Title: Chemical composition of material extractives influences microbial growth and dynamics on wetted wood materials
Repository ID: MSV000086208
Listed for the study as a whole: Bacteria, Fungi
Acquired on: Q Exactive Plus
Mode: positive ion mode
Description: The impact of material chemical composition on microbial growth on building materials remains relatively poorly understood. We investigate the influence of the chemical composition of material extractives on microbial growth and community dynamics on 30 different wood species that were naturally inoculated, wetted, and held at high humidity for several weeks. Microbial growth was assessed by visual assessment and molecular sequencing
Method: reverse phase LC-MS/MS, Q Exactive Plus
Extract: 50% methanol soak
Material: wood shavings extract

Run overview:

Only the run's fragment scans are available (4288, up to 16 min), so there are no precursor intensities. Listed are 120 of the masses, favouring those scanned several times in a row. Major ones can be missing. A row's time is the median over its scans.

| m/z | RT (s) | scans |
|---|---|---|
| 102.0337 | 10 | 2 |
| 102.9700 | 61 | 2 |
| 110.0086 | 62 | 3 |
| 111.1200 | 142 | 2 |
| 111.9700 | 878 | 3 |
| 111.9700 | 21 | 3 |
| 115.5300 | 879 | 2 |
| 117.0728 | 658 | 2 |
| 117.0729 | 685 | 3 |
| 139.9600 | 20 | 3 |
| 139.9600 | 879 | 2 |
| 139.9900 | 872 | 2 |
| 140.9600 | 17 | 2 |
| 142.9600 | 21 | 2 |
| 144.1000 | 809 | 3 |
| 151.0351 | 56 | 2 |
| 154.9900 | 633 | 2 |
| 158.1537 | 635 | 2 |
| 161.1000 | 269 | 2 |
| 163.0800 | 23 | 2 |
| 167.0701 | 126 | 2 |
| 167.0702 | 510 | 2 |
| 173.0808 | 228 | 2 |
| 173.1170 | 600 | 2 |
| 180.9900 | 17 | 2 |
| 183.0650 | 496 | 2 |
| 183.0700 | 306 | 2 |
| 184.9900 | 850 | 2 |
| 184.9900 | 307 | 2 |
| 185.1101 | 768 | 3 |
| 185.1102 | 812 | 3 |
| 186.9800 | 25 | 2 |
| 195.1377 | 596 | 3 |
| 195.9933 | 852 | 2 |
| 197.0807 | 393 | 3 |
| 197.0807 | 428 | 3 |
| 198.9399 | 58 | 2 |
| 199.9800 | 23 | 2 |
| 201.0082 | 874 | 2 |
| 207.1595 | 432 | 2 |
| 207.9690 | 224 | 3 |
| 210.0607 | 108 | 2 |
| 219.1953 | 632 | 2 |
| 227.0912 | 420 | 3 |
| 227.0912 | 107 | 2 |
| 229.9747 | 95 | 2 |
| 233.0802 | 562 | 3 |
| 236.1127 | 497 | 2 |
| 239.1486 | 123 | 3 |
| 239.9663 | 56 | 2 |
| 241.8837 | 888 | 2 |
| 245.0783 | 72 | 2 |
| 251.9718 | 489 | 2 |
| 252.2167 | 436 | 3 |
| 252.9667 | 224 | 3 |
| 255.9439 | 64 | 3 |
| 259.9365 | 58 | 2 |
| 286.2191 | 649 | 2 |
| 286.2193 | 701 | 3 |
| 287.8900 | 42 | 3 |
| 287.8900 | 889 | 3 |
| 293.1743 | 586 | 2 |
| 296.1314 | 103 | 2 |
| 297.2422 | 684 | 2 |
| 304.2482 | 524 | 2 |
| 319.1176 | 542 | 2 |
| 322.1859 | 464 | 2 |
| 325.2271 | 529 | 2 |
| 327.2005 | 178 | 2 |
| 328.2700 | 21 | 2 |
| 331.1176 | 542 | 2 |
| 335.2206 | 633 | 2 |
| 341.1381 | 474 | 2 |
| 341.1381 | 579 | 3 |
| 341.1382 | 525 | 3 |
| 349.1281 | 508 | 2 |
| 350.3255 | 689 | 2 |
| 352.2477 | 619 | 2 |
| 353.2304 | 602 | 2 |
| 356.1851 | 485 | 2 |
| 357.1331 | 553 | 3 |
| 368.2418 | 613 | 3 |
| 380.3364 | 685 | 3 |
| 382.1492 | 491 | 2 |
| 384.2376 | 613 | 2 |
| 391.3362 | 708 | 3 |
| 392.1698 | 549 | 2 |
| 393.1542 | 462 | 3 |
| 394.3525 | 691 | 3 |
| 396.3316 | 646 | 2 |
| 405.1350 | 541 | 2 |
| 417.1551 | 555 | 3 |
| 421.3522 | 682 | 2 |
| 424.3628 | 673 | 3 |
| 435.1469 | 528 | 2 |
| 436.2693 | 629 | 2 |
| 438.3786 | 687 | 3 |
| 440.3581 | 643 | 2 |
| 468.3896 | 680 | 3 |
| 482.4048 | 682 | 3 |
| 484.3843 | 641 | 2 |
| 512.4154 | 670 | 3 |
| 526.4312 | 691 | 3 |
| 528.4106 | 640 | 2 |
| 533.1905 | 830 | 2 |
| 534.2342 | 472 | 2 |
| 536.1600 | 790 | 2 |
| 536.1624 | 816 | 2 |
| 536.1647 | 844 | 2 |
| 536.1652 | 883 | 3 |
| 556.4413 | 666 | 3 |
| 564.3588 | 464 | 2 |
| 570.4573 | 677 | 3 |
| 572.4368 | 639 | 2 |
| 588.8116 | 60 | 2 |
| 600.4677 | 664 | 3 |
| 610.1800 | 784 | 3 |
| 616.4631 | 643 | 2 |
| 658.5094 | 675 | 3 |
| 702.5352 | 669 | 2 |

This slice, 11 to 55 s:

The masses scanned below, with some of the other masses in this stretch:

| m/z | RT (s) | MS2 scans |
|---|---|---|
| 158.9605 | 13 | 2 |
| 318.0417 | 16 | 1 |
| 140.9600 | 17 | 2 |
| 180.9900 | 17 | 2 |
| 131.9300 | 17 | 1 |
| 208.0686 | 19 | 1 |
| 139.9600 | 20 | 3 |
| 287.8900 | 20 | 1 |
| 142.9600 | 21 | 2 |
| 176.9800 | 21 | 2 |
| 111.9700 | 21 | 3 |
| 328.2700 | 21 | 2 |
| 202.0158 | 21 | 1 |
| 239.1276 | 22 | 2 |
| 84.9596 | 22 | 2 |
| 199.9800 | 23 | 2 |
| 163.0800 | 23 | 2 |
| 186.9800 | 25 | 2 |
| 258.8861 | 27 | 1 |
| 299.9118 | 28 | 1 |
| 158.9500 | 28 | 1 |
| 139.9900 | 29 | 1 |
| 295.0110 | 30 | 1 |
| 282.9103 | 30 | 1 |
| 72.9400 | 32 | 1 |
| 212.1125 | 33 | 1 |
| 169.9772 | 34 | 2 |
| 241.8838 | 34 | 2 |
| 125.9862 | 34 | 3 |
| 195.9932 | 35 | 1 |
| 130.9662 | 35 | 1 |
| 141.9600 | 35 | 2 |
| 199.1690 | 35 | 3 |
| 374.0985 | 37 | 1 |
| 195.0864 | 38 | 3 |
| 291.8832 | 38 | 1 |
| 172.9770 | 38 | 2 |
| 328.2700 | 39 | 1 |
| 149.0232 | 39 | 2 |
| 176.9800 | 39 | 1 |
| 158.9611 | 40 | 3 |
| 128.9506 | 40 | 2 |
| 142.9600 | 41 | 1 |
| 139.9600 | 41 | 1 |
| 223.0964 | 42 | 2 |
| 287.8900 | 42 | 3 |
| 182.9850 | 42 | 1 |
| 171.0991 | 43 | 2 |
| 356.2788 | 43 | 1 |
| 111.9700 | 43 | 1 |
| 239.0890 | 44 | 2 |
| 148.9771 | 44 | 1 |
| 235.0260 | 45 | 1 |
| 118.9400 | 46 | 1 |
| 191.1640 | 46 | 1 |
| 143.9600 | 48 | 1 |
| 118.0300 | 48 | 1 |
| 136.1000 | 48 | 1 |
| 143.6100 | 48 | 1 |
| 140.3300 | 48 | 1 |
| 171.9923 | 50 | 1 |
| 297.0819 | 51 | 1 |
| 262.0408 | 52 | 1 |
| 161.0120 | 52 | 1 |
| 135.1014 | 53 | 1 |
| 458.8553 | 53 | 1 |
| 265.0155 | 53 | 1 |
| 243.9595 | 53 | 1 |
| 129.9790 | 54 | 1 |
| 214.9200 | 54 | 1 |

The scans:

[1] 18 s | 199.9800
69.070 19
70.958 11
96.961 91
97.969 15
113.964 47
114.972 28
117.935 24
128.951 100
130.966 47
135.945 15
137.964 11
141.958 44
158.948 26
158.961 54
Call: Reads as inorganic or metal-containing ion.

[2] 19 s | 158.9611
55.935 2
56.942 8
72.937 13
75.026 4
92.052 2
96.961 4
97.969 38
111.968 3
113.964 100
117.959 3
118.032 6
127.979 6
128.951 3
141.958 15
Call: Reads as inorganic or metal-containing ion.

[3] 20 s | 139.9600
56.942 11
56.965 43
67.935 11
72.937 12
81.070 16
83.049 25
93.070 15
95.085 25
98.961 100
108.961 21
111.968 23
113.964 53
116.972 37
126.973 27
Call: Reads as inorganic or metal-containing ion. A better scan would help confirm this.

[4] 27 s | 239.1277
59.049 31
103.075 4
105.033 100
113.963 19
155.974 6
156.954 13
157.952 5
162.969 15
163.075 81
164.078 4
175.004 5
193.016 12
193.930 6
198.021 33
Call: Tentative composition C13H19O4+. The call may need more than this one scan.
Structure candidates for C13H18O4 [M+H]+, most likely first: 2-[2-(2-methoxyethoxy)ethoxy]-1-phenylethanone, COCCOCCOCC(=O)c1ccccc1, p=0.07; 1-(2-hydroxypropoxy)propan-2-yl benzoate, CC(O)COCC(C)OC(=O)c1ccccc1, p=0.05; something else, p=0.88
Annotated peaks: 163.075: C10H11O2+ (C3H8O2 lost); 105.033: C7H5O+; 103.075: C5H11O2+; 59.049: C3H7O+

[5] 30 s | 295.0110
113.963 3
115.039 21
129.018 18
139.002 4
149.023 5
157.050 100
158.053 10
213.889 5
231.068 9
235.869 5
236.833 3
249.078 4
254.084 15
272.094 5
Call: Small ions: 115.039 C5H7O3+. Candidate ion formulas, none certain: C9H11O9S+ 0.25. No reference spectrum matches.

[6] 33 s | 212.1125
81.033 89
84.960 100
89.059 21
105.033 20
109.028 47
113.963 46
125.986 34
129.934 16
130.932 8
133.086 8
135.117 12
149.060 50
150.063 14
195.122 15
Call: Ion formula C7H18NO6+; adduct and structure open. Much of the strong signal is not assigned to this ion.

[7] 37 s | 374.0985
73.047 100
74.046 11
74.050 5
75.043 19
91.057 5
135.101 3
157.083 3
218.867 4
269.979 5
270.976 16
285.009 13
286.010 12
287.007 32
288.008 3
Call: Reads as metal adduct ion.

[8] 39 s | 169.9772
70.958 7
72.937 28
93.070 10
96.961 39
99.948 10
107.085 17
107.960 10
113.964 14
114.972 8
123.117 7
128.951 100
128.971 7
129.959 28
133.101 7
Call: Likely iron adduct ion: FeC4H6N2O2+.

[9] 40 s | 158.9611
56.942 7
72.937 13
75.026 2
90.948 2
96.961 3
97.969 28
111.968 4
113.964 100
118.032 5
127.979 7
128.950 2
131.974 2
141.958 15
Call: Reads as inorganic or metal-containing ion.

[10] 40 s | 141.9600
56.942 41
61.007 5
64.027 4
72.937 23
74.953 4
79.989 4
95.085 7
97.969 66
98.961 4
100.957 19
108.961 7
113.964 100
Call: Reads as inorganic or metal-containing ion. A better scan would help confirm this.

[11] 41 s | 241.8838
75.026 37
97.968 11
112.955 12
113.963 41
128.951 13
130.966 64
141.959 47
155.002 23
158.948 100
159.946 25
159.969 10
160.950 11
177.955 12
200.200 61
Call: Reads as inorganic or metal-containing ion.

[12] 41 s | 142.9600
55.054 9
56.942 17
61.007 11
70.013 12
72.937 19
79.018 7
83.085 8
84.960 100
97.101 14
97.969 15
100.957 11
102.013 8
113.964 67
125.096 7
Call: No formula scored well. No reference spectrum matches.

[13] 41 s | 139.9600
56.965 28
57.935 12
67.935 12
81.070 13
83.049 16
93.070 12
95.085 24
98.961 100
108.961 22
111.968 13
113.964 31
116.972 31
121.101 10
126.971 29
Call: Reads as inorganic or metal-containing ion. A better scan would help confirm this.

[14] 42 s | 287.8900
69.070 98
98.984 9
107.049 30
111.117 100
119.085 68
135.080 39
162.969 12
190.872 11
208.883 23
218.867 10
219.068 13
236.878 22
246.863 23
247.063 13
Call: Reads as inorganic or metal-containing ion. A better scan would help confirm this.

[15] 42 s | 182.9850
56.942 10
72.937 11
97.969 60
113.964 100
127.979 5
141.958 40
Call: Reads as inorganic or metal-containing ion.

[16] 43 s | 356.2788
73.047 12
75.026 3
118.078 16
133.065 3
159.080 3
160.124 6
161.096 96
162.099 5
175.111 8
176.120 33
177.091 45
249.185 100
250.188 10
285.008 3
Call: Tentative composition C20H38NO4+.
Annotated peaks: 177.091: C11H13O2+; 176.120: C12H16O+•; 175.111: C12H15O+; 161.096: C11H13O+; 118.078: C9H10+•

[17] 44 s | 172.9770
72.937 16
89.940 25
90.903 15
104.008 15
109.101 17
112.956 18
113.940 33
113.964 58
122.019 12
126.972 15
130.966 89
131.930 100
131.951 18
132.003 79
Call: Reads as inorganic or metal-containing ion.

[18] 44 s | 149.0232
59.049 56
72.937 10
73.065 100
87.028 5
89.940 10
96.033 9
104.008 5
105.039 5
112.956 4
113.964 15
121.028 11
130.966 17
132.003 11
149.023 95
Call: Tentative composition C8H5O3+. The call may need more than this one scan. Much of the strong signal is not assigned to this ion.

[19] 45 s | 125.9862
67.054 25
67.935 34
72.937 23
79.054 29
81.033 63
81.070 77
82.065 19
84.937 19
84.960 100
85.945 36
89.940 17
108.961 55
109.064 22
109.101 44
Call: No formula scored well. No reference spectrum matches.

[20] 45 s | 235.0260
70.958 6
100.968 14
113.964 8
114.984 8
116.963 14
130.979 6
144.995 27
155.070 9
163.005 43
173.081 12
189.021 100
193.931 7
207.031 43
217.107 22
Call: Likely iron adduct ion: FeC7H15O5+.

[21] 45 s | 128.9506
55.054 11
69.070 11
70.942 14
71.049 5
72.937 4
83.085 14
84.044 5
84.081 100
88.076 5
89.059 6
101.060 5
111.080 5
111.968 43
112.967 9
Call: No formula scored well. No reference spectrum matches.

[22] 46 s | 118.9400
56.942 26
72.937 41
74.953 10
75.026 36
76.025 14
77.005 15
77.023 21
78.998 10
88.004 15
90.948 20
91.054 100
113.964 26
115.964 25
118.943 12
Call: No formula scored well. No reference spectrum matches.

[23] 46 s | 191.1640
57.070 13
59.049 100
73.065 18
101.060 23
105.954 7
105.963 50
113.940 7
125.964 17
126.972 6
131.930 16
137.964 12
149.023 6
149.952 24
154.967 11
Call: Ion C10H23O3+, likely [M+H]+ of C10H22O3; structure open.
Structure candidates for C10H22O3 [M+H]+, most likely first: 1-(1-butoxypropan-2-yloxy)propan-2-ol, CCCCOCC(C)OCC(C)O, p=0.18; 2-(2-butoxypropoxy)propan-1-ol, CCCCOC(C)COC(C)CO, p=0.05; something else, p=0.77
Annotated peaks: 101.060: C5H9O2+; 73.065: C4H9O+; 59.049: C3H7O+; 57.070: C4H9+

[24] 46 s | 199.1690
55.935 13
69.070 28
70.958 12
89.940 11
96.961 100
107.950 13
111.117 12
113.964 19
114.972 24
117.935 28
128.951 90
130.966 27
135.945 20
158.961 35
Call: Tentative composition C12H23O2+. Much of the strong signal is not assigned to this ion.

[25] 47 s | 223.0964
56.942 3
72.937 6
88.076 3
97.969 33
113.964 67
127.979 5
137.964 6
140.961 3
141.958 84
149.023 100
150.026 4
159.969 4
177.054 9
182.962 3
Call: [M+H]+ of C12H14O4; probably Diethyl phthalate, CCOC(=O)c1ccccc1C(=O)OCC or a near isomer. Much of the strong signal is not assigned to this ion.

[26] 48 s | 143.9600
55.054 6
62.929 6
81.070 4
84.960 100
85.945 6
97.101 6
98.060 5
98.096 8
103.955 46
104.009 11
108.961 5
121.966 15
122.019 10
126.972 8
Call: No formula scored well. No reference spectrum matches.

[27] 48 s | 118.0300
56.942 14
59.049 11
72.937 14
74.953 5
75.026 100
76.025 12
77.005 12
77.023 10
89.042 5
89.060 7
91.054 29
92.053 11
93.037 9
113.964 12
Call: Tentative composition C4H8NOS+.
Annotated peaks: 77.005: C2H5OS+ (C2H3N lost); 75.026: C3H7S+ (HNCO lost); 59.049: C3H7O+ (CHNS lost)

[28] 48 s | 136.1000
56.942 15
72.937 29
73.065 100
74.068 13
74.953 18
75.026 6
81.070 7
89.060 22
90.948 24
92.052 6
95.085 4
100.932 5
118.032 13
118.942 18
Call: Small ions: 81.070 C6H9+. No formula scored well. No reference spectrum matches.

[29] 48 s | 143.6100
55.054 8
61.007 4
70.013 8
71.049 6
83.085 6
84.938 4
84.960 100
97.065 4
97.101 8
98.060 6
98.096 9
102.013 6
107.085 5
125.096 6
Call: No formula scored well. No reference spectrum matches.

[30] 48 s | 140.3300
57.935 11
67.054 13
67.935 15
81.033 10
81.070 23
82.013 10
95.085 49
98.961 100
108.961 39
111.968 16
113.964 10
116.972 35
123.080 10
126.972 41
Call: No formula scored well. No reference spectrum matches.

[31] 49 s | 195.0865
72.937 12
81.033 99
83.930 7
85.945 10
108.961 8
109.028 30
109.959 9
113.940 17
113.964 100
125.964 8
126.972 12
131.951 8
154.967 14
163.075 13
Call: Ion formula C7H15O6+; adduct and structure open. Much of the strong signal is not assigned to this ion.

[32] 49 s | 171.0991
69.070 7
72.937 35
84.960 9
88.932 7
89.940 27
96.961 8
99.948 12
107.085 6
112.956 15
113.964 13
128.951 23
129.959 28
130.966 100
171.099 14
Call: Ion formula C7H16NaO3+; adduct and structure open. This ion alone may not settle the call. Much of the strong signal is not assigned to this ion.

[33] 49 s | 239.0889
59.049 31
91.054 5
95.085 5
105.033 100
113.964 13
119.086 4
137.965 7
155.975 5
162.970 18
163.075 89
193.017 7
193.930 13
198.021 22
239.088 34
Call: Tentatively Lactone G (AA-DEG), O=C1CCCCC(=O)OCCOCCO1 (C10H16O5, [M+Na]+). This ion alone may not settle the call.
Annotated peaks: 239.088: C10H16NaO5+ (precursor); 163.075: C10H11O2+; 105.033: C7H5O+; 95.085: C7H11+; 91.054: C7H7+; 59.049: C3H7O+

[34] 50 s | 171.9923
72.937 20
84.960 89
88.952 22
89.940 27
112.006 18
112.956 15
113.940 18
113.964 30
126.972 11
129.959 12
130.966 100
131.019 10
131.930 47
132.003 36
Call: Reads as inorganic or metal-containing ion.

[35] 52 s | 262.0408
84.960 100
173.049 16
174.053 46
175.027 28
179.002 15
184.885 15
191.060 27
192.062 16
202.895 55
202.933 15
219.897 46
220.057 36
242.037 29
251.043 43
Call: No formula scored well. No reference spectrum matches.

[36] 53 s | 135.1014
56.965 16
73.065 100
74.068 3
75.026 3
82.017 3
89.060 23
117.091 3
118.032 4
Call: [M+H]+ of C6H14O3, probably 2-(2-Ethoxyethoxy)ethanol, CCOCCOCCO. Class: Organooxygen compounds.
Structure candidates for C6H14O3 [M+H]+, most likely first: 2-(2-Ethoxyethoxy)ethanol, CCOCCOCCO, p=0.80; something else, p=0.20
Annotated peaks: 89.060: C4H9O2+ (C2H6O lost); 73.065: C4H9O+ from *CCOCC

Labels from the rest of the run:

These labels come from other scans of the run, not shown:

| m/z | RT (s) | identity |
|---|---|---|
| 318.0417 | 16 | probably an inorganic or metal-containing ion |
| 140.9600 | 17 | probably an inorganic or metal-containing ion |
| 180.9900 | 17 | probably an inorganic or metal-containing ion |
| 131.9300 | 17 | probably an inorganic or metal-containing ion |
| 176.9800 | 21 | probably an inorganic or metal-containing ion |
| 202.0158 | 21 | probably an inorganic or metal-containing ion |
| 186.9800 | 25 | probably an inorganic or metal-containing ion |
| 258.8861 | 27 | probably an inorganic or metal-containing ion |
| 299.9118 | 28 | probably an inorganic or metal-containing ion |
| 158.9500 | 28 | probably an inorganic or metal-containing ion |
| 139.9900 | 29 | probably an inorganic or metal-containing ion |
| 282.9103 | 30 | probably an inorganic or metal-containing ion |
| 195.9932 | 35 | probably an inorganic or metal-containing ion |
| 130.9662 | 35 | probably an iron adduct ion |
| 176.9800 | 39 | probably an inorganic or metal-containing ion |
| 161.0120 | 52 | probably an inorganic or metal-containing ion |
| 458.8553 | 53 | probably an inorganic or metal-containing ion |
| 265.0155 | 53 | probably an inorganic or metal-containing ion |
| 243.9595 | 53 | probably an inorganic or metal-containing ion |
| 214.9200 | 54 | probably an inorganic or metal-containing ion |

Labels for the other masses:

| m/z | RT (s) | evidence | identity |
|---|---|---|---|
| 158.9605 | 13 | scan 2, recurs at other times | probably an inorganic or metal-containing ion (perhaps background, or a peak's tail) |
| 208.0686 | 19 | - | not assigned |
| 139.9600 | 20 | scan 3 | probably an inorganic or metal-containing ion |
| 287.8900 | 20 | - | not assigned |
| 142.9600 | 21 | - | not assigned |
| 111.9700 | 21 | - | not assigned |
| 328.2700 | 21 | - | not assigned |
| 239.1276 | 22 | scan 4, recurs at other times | tentatively C13H19O4+ (perhaps background, or a peak's tail) |
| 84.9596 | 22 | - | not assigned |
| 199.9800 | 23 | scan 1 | probably an inorganic or metal-containing ion |
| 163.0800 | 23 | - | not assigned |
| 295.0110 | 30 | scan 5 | not assigned |
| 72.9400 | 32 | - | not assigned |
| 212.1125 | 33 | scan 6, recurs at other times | probably C7H18NO6+ (the spectrum may be mixed) (perhaps background, or a peak's tail) |
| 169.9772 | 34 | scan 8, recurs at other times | probably an iron adduct ion (perhaps background, or a peak's tail) |
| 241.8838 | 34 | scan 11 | probably an inorganic or metal-containing ion |
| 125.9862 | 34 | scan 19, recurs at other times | not assigned (perhaps background, or a peak's tail) |
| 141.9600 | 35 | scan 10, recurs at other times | probably an inorganic or metal-containing ion (perhaps background, or a peak's tail) |
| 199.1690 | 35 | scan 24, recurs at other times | tentatively C12H23O2+ (the spectrum may be mixed) (perhaps background, or a peak's tail) |
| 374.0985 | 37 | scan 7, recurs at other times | probably a metal adduct ion (perhaps background, or a peak's tail) |
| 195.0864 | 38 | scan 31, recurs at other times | probably C7H15O6+ (the spectrum may be mixed) (perhaps background, or a peak's tail) |
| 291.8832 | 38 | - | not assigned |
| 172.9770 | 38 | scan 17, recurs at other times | probably an inorganic or metal-containing ion (perhaps background, or a peak's tail) |
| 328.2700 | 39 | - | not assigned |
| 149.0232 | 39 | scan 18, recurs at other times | tentatively C8H5O3+ (the spectrum may be mixed) (perhaps background, or a peak's tail) |
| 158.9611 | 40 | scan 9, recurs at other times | probably an inorganic or metal-containing ion (perhaps background, or a peak's tail) |
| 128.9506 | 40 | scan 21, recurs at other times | not assigned (perhaps background, or a peak's tail) |
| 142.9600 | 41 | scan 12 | not assigned |
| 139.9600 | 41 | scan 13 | probably an inorganic or metal-containing ion |
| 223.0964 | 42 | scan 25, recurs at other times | likely Diethyl phthalate or an isomer, C12H14O4 [M+H]+ (the spectrum may be mixed), usually a lab contaminant (perhaps background, or a peak's tail) |
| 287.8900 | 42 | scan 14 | probably an inorganic or metal-containing ion |
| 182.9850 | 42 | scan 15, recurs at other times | probably an inorganic or metal-containing ion (perhaps background, or a peak's tail) |
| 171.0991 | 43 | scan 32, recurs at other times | probably C7H16NaO3+ (the spectrum may be mixed) (perhaps background, or a peak's tail) |
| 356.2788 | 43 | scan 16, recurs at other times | tentatively C20H38NO4+ (perhaps background, or a peak's tail) |
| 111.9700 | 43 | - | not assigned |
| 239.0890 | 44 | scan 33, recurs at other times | tentatively Lactone G (AA-DEG), C10H16O5 [M+Na]+, usually a lab contaminant (perhaps background, or a peak's tail) |
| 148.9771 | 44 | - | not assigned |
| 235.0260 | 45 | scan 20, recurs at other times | probably an iron adduct ion (perhaps background, or a peak's tail) |
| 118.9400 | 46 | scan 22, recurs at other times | not assigned (perhaps background, or a peak's tail) |
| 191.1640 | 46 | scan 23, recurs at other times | probably C10H22O3 [M+H]+ (perhaps background, or a peak's tail) |
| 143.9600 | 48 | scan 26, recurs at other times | not assigned (perhaps background, or a peak's tail) |
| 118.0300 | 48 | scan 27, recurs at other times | tentatively C4H8NOS+ (perhaps background, or a peak's tail) |
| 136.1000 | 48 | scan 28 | not assigned |
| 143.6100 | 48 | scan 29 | not assigned |
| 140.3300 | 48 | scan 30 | not assigned |
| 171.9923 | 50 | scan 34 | probably an inorganic or metal-containing ion |
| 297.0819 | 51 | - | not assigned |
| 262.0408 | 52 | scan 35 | not assigned |
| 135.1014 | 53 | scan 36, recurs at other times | likely 2-(2-Ethoxyethoxy)ethanol, C6H14O3 [M+H]+, usually a lab contaminant (perhaps background, or a peak's tail) |
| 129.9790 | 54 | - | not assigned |